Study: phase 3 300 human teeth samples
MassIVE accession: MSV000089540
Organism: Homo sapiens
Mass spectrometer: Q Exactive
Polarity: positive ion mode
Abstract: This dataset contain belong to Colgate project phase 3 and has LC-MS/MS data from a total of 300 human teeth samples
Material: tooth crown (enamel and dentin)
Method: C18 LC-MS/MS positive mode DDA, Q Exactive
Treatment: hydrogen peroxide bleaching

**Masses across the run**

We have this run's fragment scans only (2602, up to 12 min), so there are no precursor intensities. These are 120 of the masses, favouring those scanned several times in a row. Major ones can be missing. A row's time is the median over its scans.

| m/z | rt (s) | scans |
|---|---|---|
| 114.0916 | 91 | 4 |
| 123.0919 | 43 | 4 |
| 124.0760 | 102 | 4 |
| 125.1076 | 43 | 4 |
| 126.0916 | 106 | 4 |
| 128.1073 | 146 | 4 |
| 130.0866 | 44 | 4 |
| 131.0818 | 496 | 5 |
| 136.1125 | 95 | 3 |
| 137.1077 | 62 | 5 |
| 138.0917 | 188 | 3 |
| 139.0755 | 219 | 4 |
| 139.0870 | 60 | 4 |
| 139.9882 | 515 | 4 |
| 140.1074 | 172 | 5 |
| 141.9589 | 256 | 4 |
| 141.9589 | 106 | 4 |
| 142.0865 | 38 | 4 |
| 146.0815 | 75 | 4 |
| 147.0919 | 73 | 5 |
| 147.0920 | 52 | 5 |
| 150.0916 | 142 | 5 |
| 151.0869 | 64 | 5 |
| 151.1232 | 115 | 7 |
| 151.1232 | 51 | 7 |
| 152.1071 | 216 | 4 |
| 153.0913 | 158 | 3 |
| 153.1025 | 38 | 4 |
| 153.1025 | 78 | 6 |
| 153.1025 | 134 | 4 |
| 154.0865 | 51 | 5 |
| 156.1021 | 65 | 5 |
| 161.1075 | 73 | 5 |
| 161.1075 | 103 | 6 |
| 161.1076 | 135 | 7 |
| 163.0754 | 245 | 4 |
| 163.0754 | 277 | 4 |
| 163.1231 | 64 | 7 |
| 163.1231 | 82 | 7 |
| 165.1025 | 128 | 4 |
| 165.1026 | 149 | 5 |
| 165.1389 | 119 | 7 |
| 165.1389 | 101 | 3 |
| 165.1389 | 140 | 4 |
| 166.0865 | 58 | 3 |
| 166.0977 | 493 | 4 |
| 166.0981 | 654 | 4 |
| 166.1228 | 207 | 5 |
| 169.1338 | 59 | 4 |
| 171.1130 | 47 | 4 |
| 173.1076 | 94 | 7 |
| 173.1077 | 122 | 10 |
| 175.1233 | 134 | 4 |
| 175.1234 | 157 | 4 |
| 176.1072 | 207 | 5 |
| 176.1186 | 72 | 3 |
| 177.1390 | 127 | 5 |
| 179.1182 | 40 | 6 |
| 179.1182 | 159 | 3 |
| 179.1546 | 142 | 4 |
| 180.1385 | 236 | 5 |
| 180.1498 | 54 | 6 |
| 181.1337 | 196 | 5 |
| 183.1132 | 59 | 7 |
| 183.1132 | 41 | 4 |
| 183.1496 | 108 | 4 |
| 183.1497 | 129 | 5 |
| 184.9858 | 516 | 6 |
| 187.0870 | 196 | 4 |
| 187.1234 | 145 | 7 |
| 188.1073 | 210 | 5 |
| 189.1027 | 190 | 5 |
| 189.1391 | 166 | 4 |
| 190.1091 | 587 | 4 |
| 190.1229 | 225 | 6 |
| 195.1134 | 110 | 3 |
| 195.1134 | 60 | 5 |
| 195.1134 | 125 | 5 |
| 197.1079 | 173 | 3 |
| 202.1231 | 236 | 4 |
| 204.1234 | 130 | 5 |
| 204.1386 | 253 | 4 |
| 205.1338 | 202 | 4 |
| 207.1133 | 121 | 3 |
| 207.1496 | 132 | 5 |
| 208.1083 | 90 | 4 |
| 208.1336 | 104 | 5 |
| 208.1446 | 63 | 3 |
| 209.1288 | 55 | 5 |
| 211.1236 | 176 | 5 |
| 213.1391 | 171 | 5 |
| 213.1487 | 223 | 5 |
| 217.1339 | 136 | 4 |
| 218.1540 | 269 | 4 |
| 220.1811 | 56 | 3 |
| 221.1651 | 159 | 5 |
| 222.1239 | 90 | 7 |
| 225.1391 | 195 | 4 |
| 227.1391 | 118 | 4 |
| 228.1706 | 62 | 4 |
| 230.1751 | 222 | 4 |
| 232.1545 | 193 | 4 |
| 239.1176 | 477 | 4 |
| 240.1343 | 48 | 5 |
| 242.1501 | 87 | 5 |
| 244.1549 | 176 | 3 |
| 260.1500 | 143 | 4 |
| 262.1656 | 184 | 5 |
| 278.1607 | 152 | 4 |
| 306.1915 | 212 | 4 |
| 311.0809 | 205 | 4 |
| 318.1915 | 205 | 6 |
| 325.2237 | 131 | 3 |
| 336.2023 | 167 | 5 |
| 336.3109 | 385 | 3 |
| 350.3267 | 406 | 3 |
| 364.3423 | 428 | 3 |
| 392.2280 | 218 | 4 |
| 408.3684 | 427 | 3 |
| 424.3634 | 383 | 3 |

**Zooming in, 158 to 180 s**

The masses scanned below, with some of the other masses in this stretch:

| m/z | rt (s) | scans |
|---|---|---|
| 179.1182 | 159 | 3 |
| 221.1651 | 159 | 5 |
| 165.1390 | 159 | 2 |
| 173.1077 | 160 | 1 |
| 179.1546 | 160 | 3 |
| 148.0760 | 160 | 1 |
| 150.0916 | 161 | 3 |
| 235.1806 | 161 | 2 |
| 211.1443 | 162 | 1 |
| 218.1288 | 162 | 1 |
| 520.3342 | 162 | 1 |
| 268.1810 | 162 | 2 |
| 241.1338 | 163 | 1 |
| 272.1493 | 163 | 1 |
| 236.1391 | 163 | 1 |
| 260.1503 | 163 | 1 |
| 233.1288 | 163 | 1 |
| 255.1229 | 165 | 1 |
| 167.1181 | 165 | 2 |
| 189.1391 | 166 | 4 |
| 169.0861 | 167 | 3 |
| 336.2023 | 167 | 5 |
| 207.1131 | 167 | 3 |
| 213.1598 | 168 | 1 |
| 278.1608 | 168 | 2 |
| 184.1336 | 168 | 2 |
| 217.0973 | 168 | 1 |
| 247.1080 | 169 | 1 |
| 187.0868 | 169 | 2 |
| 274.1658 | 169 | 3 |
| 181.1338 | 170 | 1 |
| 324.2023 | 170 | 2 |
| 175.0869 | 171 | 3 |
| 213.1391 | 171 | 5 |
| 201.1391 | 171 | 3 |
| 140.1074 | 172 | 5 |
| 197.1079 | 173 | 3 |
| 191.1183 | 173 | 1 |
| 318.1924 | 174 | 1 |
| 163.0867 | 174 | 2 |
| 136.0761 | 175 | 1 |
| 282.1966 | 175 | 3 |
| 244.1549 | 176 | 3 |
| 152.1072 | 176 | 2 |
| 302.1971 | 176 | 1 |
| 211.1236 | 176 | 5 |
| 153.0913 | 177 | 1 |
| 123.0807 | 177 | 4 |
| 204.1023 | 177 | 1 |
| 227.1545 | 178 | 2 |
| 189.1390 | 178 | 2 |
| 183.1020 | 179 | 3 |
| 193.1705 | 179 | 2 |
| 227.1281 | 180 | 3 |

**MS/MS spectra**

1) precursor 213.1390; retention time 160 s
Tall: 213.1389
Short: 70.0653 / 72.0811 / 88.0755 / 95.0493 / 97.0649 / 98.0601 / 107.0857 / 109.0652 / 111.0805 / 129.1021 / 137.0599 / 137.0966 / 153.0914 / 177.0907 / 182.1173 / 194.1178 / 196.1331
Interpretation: Ion formula C14H17N2+; adduct and structure open. A better scan would help confirm this.

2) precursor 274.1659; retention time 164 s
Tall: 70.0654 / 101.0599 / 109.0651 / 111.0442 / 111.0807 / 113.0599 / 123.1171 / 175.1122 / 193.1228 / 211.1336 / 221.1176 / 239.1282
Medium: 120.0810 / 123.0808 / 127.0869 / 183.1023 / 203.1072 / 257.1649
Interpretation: Ion formula C13H24NO5+; adduct and structure open. Confidence 1.00.
Assigned peaks:
  101.0599: C5H9O2+ loss of C8H15NO3
  109.0651: C7H9O+ loss of C6H15NO4
  111.0442: C6H7O2+ loss of C7H17NO3
  111.0807: C7H11O+ loss of C6H13NO4
  113.0599: C6H9O2+ loss of C7H15NO3
  123.0808: C8H11O+ loss of C5H13NO4
  123.1171: C9H15+ loss of C4H9NO5
  175.1122: C12H15O+
  183.1023: C10H15O3+ loss of C3H9NO2
  193.1228: C12H17O2+
  203.1072: C13H15O2+
  211.1336: C12H19O3+ loss of CH5NO2
  221.1176: C13H17O3+ loss of 2 H2O + NH3
  239.1282: C13H19O4+ loss of H2O + NH3

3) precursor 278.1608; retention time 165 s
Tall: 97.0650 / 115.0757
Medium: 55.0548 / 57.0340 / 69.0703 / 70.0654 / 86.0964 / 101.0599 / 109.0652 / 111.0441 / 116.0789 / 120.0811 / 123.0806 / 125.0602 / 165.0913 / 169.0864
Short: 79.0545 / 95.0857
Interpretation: Likely formula C12H20O6 ([M+NH4]+, ion C12H24NO6+). Confidence 0.90.
Assigned peaks:
  55.0548: C4H7+
  57.0340: C3H5O+
  69.0703: C5H9+
  79.0545: C6H7+
  95.0857: C7H11+ loss of C5H13NO6
  97.0650: C6H9O+ loss of C6H15NO5
  101.0599: C5H9O2+ loss of C7H15NO4
  109.0652: C7H9O+
  111.0441: C6H7O2+
  115.0757: C6H11O2+ loss of C6H13NO4
  123.0806: C8H11O+
  125.0602: C7H9O2+
  165.0913: C10H13O2+
  169.0864: C9H13O3+

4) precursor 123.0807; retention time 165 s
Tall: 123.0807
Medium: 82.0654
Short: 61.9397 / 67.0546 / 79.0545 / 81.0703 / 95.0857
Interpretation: Ion formula C8H11O+; adduct and structure open.

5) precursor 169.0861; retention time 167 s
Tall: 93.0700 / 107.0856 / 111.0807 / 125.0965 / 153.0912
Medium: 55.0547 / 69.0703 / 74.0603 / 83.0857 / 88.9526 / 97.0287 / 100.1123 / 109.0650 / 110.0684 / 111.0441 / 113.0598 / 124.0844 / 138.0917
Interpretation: Ion formula C9H13O3+; adduct and structure open. Confidence 1.00.
Assigned peaks:
  55.0547: C4H7+ loss of C5H6O3
  69.0703: C5H9+ loss of C4H4O3
  83.0857: C6H11+ loss of C3H2O3
  93.0700: C7H9+ loss of C2H4O3
  97.0287: C5H5O2+ loss of C4H8O
  107.0856: C8H11+ loss of CH2O3
  109.0650: C7H9O+ loss of C2H4O2
  111.0441: C6H7O2+ loss of C3H6O
  111.0807: C7H11O+ loss of C2H2O2
  113.0598: C6H9O2+ loss of C3H4O
  125.0965: C8H13O+ loss of CO2

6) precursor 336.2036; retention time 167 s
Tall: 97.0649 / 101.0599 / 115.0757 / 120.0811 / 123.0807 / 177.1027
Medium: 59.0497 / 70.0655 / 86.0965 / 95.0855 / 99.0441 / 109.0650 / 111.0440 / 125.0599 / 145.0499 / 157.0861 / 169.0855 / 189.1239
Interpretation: Ion formula probably C15H30NO7+. A better scan would help confirm this. Confidence 0.80.
Assigned peaks:
  59.0497: C3H7O+
  95.0855: C7H11+
  97.0649: C6H9O+
  99.0441: C5H7O2+
  101.0599: C5H9O2+
  109.0650: C7H9O+
  111.0440: C6H7O2+
  115.0757: C6H11O2+
  123.0807: C8H11O+
  125.0599: C7H9O2+
  145.0499: C6H9O4+ loss of C9H21NO3
  157.0861: C8H13O3+ loss of C7H17NO4
  169.0855: C9H13O3+

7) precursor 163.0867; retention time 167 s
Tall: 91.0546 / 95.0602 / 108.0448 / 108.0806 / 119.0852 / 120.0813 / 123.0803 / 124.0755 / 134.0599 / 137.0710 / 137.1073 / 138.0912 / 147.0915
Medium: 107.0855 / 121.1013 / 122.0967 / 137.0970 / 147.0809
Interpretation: Ion formula C9H11N2O+; adduct and structure open. Confidence 0.98.
Assigned peaks:
  91.0546: C7H7+ loss of C2H4N2O
  95.0602: C5H7N2+ loss of C4H4O
  107.0855: C8H11+ loss of CN2O
  108.0448: C6H6NO+ loss of C3H5N
  108.0806: C7H10N+ loss of C2HNO
  120.0813: C8H10N+ loss of HNCO
  123.0803: C8H11O+ loss of CN2
  124.0755: C7H10NO+ loss of C2HN
  134.0599: C8H8NO+ loss of CH3N
  137.0710: C7H9N2O+ loss of C2H2

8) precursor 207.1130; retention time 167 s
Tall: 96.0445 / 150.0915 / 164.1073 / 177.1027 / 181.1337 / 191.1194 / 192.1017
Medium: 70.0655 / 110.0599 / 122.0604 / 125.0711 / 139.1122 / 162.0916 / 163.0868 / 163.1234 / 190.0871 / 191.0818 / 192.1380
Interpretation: Ion formula probably C11H15N2O2+. Confidence 0.75.
Assigned peaks:
  70.0655: C4H8N+ loss of C7H7NO2
  96.0445: C5H6NO+ loss of C6H9NO
  110.0599: C6H8NO+ loss of C5H7NO
  122.0604: C7H8NO+ loss of C4H7NO
  125.0711: C6H9N2O+ loss of C5H6O
  139.1122: C9H15O+ loss of C2N2O
  150.0915: C9H12NO+ loss of C2H3NO
  162.0916: C10H12NO+ loss of CH3NO
  163.0868: C9H11N2O+ loss of C2H4O
  163.1234: C10H15N2+ loss of CO2
  164.1073: C10H14NO+ loss of HNCO
  177.1027: C10H13N2O+ loss of CH2O
  190.0871: C11H12NO2+ loss of NH3
  191.0818: C10H11N2O2+ loss of CH4

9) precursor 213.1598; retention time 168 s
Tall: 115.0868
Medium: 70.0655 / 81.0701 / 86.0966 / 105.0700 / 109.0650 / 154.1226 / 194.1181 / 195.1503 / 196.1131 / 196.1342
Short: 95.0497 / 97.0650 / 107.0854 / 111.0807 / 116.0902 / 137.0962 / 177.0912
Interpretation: Ion formula C11H21N2O2+; adduct and structure open. Confidence 1.00.
Assigned peaks:
  70.0655: C4H8N+ loss of C7H13NO2
  81.0701: C6H9+ loss of C5H12N2O2
  86.0966: C5H12N+ loss of C6H9NO2
  95.0497: C6H7O+ loss of C5H14N2O
  97.0650: C6H9O+ loss of C5H12N2O
  105.0700: C8H9+
  107.0854: C8H11+ loss of C3H10N2O2
  109.0650: C7H9O+ loss of C4H12N2O
  111.0807: C7H11O+ loss of C4H10N2O
  115.0868: C5H11N2O+ loss of C6H10O
  154.1226: C9H16NO+ loss of C2H5NO
  195.1503: C11H19N2O+ loss of H2O
  196.1342: C11H18NO2+ loss of NH3

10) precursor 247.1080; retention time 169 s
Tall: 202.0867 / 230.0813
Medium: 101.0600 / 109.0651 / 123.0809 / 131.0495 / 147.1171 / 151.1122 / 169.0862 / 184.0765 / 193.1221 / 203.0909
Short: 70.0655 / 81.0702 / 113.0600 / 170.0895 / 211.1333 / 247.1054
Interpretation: Ion formula C13H15N2O3+; adduct and structure open. Confidence 1.00.
Assigned peaks:
  101.0600: C5H9O2+ loss of C8H6N2O
  109.0651: C7H9O+ loss of C6H6N2O2
  113.0600: C6H9O2+ loss of C7H6N2O
  123.0809: C8H11O+ loss of C5H4N2O2
  131.0495: C9H7O+ loss of C4H8N2O2
  147.1171: C11H15+ loss of C2N2O3
  151.1122: C10H15O+ loss of C3N2O2
  169.0862: C9H13O3+ loss of C4H2N2
  184.0765: C12H10NO+ loss of CH5NO2
  202.0867: C12H12NO2+ loss of CH3NO
  230.0813: C13H12NO3+ loss of NH3
  247.1054: C13H15N2O3+ precursor

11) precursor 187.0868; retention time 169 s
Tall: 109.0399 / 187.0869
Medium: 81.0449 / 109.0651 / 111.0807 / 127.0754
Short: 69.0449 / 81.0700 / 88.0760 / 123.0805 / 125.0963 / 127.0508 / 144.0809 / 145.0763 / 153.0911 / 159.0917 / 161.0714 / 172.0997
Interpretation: Likely formula C11H10N2O ([M+H]+, ion C11H11N2O+). Confidence 0.76.
Assigned peaks:
  69.0449: C3H5N2+ loss of C8H6O
  81.0449: C4H5N2+ loss of C7H6O
  109.0399: C5H5N2O+ loss of C6H6
  109.0651: C7H9O+ loss of C4H2N2
  145.0763: C9H9N2+ loss of C2H2O
  161.0714: C9H9N2O+ loss of C2H2
  187.0869: C11H11N2O+ precursor

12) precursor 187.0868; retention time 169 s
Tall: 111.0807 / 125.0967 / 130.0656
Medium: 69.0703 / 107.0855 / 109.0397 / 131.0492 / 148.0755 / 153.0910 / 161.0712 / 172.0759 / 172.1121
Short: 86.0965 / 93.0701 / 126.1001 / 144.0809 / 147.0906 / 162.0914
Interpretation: Likely formula C11H10N2O ([M+H]+, ion C11H11N2O+). A better scan would help confirm this. Confidence 0.71.
Assigned peaks:
  93.0701: C7H9+ loss of C4H2N2O
  109.0397: C5H5N2O+ loss of C6H6
  130.0656: C9H8N+ loss of C2H3NO
  131.0492: C9H7O+ loss of C2H4N2
  144.0809: C10H10N+ loss of HNCO
  148.0755: C9H10NO+ loss of C2HN
  161.0712: C9H9N2O+ loss of C2H2

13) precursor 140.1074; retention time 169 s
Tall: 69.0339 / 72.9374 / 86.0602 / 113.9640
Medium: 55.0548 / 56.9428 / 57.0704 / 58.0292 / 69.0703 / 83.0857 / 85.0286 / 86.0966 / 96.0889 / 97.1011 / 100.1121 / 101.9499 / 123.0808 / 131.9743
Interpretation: Ion formula probably C8H14NO+. Confidence 0.66.
Assigned peaks:
  55.0548: C4H7+ loss of C4H7NO
  57.0704: C4H9+ loss of C4H5NO
  58.0292: C2H4NO+ loss of C6H10
  69.0339: C4H5O+ loss of C4H9N
  69.0703: C5H9+ loss of C3H5NO
  83.0857: C6H11+ loss of C2H3NO
  86.0602: C4H8NO+ loss of C4H6
  86.0966: C5H12N+ loss of C3H2O
  97.1011: C7H13+ loss of HNCO
  123.0808: C8H11O+ loss of NH3

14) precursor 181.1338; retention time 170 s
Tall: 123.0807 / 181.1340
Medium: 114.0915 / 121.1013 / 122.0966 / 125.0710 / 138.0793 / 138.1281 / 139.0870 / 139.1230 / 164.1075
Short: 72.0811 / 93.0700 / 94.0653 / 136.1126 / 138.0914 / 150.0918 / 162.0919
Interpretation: Ion formula C10H17N2O+; adduct and structure open. Confidence 0.98.
Assigned peaks:
  72.0811: C4H10N+ loss of C6H7NO
  93.0700: C7H9+ loss of C3H8N2O
  94.0653: C6H8N+ loss of C4H9NO
  114.0915: C6H12NO+ loss of C4H5N
  121.1013: C9H13+ loss of CH4N2O
  122.0966: C8H12N+ loss of C2H5NO
  123.0807: C8H11O+ loss of C2H6N2
  125.0710: C6H9N2O+ loss of C4H8
  136.1126: C9H14N+ loss of CH3NO
  138.0793: C7H10N2O+•
  138.0914: C8H12NO+ loss of C2H5N
  138.1281: C9H16N+ loss of HNCO
  139.0870: C7H11N2O+ loss of C3H6
  139.1230: C8H15N2+ loss of C2H2O
  150.0918: C9H12NO+ loss of CH5N
  164.1075: C10H14NO+ loss of NH3
  181.1340: C10H17N2O+ precursor

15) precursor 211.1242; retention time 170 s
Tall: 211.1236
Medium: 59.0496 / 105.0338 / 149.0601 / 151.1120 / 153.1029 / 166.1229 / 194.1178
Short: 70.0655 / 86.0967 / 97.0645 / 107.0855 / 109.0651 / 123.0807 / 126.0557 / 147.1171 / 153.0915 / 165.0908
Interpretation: Ion formula probably C14H15N2+. The call may need more than this one scan.

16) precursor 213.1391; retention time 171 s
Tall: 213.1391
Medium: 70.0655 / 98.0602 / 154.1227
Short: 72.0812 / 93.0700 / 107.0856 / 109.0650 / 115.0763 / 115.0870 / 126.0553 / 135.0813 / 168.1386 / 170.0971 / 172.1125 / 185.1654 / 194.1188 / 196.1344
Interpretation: Ion formula C14H17N2+; adduct and structure open. A better scan would help confirm this.

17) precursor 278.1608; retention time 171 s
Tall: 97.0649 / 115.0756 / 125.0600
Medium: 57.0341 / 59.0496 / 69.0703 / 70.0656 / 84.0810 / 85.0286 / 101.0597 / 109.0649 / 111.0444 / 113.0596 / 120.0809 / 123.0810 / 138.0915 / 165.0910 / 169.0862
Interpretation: Likely formula C12H20O6 ([M+NH4]+, ion C12H24NO6+). Confidence 0.90.
Assigned peaks:
  57.0341: C3H5O+
  59.0496: C3H7O+
  69.0703: C5H9+
  85.0286: C4H5O2+ loss of C8H19NO4
  97.0649: C6H9O+ loss of C6H15NO5
  101.0597: C5H9O2+ loss of C7H15NO4
  109.0649: C7H9O+
  111.0444: C6H7O2+
  113.0596: C6H9O2+ loss of C6H15NO4
  115.0756: C6H11O2+ loss of C6H13NO4
  123.0810: C8H11O+
  125.0600: C7H9O2+
  165.0910: C10H13O2+
  169.0862: C9H13O3+

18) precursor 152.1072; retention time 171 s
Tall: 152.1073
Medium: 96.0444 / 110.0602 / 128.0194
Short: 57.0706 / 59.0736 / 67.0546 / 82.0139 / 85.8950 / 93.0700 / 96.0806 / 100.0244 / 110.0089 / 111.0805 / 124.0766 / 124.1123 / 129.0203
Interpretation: Ion formula C9H14NO+; adduct and structure open. Confidence 0.99.
Assigned peaks:
  57.0706: C4H9+ loss of C5H5NO
  67.0546: C5H7+ loss of C4H7NO
  93.0700: C7H9+ loss of C2H5NO
  96.0444: C5H6NO+ loss of C4H8
  96.0806: C6H10N+ loss of C3H4O
  110.0602: C6H8NO+ loss of C3H6
  111.0805: C7H11O+ loss of C2H3N
  124.0766: C7H10NO+ loss of C2H4
  124.1123: C8H14N+ loss of CO
  152.1073: C9H14NO+ precursor

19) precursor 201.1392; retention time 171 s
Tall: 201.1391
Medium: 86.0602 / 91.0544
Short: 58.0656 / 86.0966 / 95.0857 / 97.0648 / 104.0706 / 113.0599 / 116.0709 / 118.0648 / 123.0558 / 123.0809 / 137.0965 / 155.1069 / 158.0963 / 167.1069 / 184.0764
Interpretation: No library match. No confident formula. Low-mass fragments fit 158.0963 C11H12N+, 118.0648 C8H8N+, 95.0857 C7H11+, 91.0544 C7H7+. Commonly read as 91.0544 (benzyl or tropylium), though other structures fit.

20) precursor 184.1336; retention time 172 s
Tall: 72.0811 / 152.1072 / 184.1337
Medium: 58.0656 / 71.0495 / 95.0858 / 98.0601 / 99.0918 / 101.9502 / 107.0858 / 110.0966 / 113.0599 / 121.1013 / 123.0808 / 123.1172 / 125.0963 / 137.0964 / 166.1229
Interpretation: Ion formula C10H18NO2+; adduct and structure open. Confidence 1.00.
Assigned peaks:
  58.0656: C3H8N+ loss of C7H10O2
  71.0495: C4H7O+ loss of C6H11NO
  72.0811: C4H10N+ loss of C6H8O2
  95.0858: C7H11+ loss of C3H7NO2
  98.0601: C5H8NO+ loss of C5H10O
  107.0858: C8H11+ loss of C2H7NO2
  110.0966: C7H12N+ loss of C3H6O2
  113.0599: C6H9O2+ loss of C4H9N
  121.1013: C9H13+ loss of CH5NO2
  123.0808: C8H11O+ loss of C2H7NO
  123.1172: C9H15+ loss of CH3NO2
  125.0963: C8H13O+ loss of C2H5NO
  137.0964: C9H13O+ loss of CH5NO
  152.1072: C9H14NO+ loss of CH4O
  166.1229: C10H16NO+ loss of H2O
  184.1337: C10H18NO2+ precursor

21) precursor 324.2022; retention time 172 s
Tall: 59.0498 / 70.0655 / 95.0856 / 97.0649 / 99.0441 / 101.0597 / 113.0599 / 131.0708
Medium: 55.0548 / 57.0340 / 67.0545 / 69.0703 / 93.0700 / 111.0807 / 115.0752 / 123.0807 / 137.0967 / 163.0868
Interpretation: Ion formula C14H30NO7+; adduct and structure open. Confidence 0.98.
Assigned peaks:
  55.0548: C4H7+
  57.0340: C3H5O+
  59.0498: C3H7O+
  67.0545: C5H7+
  69.0703: C5H9+
  93.0700: C7H9+
  95.0856: C7H11+
  97.0649: C6H9O+
  99.0441: C5H7O2+
  101.0597: C5H9O2+
  111.0807: C7H11O+
  113.0599: C6H9O2+
  115.0752: C6H11O2+
  123.0807: C8H11O+
  131.0708: C6H11O3+ loss of C8H19NO4
  137.0967: C9H13O+

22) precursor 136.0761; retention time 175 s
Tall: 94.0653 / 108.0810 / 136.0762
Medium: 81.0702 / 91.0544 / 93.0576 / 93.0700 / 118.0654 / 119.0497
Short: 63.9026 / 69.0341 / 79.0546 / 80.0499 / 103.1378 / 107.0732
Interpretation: Ion formula C8H10NO+; adduct and structure open. Confidence 1.00.
Assigned peaks:
  69.0341: C4H5O+ loss of C4H5N
  79.0546: C6H7+ loss of C2H3NO
  80.0499: C5H6N+ loss of C3H4O
  81.0702: C6H9+ loss of C2HNO
  91.0544: C7H7+ loss of CH3NO
  93.0700: C7H9+ loss of HNCO
  94.0653: C6H8N+ loss of C2H2O
  108.0810: C7H10N+ loss of CO
  118.0654: C8H8N+ loss of H2O
  119.0497: C8H7O+ loss of NH3
  136.0762: C8H10NO+ precursor

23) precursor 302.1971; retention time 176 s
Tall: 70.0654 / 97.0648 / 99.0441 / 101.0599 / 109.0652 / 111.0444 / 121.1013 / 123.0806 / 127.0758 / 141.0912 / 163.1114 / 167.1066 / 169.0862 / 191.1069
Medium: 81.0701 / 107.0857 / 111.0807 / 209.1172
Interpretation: Ion formula C15H28NO5+; adduct and structure open. Confidence 0.99.
Assigned peaks:
  81.0701: C6H9+
  97.0648: C6H9O+
  99.0441: C5H7O2+
  101.0599: C5H9O2+
  107.0857: C8H11+ loss of C7H17NO5
  109.0652: C7H9O+ loss of C8H19NO4
  111.0444: C6H7O2+ loss of C9H21NO3
  111.0807: C7H11O+ loss of C8H17NO4
  121.1013: C9H13+ loss of C6H15NO5
  123.0806: C8H11O+ loss of C7H17NO4
  127.0758: C7H11O2+ loss of C8H17NO3
  141.0912: C8H13O2+ loss of C7H15NO3
  163.1114: C11H15O+
  167.1066: C10H15O2+ loss of C5H13NO3
  169.0862: C9H13O3+ loss of C6H15NO2
  191.1069: C12H15O2+
  209.1172: C12H17O3+

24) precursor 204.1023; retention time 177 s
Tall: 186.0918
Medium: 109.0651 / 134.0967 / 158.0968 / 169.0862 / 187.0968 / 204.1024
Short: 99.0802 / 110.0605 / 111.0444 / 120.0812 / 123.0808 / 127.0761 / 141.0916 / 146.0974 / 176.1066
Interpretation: Likely formula C12H13NO2 ([M+H]+, ion C12H14NO2+). Confidence 0.76.
Assigned peaks:
  109.0651: C7H9O+ loss of C5H5NO
  134.0967: C9H12N+ loss of C3H2O2
  158.0968: C11H12N+ loss of CH2O2
  186.0918: C12H12NO+ loss of H2O
  204.1024: C12H14NO2+ precursor
Structure candidates for C12H13NO2 [M+H]+, most likely first:
  3-[(phenylamino)methylidene]pentane-2,4-dione, CC(=O)C(=CNc1ccccc1)C(C)=O (25%)
  something else (75%)

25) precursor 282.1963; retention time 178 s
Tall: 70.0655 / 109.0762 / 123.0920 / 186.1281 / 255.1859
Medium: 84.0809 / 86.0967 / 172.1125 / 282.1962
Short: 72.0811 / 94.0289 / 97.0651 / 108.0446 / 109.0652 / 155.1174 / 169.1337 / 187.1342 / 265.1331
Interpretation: Ion formula C18H24N3+; adduct and structure open. Confidence 0.96.
Assigned peaks:
  70.0655: C4H8N+
  72.0811: C4H10N+
  84.0809: C5H10N+ loss of C13H14N2
  86.0967: C5H12N+ loss of C13H12N2
  109.0762: C6H9N2+ loss of C12H15N
  123.0920: C7H11N2+ loss of C11H13N
  172.1125: C12H14N+ loss of C6H10N2
  186.1281: C13H16N+ loss of C5H8N2
  255.1859: C17H23N2+ loss of HCN
  282.1962: C18H24N3+ precursor

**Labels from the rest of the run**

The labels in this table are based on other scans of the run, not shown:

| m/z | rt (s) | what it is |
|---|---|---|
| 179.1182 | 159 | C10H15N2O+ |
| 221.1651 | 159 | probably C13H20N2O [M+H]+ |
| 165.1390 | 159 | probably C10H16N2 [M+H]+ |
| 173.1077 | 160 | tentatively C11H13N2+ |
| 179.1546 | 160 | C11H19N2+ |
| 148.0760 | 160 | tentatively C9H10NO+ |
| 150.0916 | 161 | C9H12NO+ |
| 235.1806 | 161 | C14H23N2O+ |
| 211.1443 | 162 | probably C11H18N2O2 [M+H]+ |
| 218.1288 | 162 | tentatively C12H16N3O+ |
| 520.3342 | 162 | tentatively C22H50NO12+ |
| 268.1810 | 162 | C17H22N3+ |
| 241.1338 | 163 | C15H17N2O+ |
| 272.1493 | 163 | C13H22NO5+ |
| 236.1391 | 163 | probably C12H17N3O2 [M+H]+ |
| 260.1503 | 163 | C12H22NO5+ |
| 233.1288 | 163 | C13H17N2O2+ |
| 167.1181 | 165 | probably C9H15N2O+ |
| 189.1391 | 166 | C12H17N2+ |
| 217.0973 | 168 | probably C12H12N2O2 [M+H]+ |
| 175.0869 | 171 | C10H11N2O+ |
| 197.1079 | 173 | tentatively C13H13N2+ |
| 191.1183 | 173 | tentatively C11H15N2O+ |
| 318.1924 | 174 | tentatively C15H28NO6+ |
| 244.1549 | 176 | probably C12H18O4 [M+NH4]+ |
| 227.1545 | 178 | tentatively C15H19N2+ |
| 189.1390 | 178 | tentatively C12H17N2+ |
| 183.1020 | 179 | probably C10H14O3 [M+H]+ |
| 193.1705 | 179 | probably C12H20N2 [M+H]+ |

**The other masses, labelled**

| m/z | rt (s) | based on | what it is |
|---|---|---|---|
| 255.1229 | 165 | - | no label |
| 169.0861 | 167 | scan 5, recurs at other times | C9H13O3+ (perhaps background, or a peak's tail) |
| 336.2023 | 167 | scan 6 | tentatively C15H30NO7+ |
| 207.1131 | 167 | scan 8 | tentatively C11H15N2O2+ |
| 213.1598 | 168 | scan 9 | C11H21N2O2+ |
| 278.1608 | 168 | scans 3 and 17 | probably C12H20O6 [M+NH4]+ |
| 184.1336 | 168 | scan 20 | C10H18NO2+ |
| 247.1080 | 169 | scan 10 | C13H15N2O3+ |
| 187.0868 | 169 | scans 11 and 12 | probably C11H10N2O [M+H]+ |
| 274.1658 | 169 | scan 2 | C13H24NO5+ |
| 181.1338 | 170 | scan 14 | C10H17N2O+ |
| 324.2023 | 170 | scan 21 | C14H30NO7+ |
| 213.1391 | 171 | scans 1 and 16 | probably C14H17N2+ |
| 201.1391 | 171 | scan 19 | no label |
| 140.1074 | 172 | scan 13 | tentatively C8H14NO+ |
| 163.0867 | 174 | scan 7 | C9H11N2O+ |
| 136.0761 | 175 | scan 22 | C8H10NO+ |
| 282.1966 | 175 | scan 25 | C18H24N3+ |
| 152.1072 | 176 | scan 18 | C9H14NO+ |
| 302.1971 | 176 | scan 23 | C15H28NO5+ |
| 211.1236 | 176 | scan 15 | tentatively C14H15N2+ |
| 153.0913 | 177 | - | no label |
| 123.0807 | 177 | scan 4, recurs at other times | probably C8H11O+ (perhaps background, or a peak's tail) |
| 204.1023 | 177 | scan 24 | probably C12H13NO2 [M+H]+ |
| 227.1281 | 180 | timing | probably [M+H]+ of the molecule that gives 244.1549 (C12H18O4) |

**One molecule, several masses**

- At 176 s, 2 masses probably come from one molecule, C12H18O4: 244.1549 [M+NH4]+ and 227.1281 [M+H]+.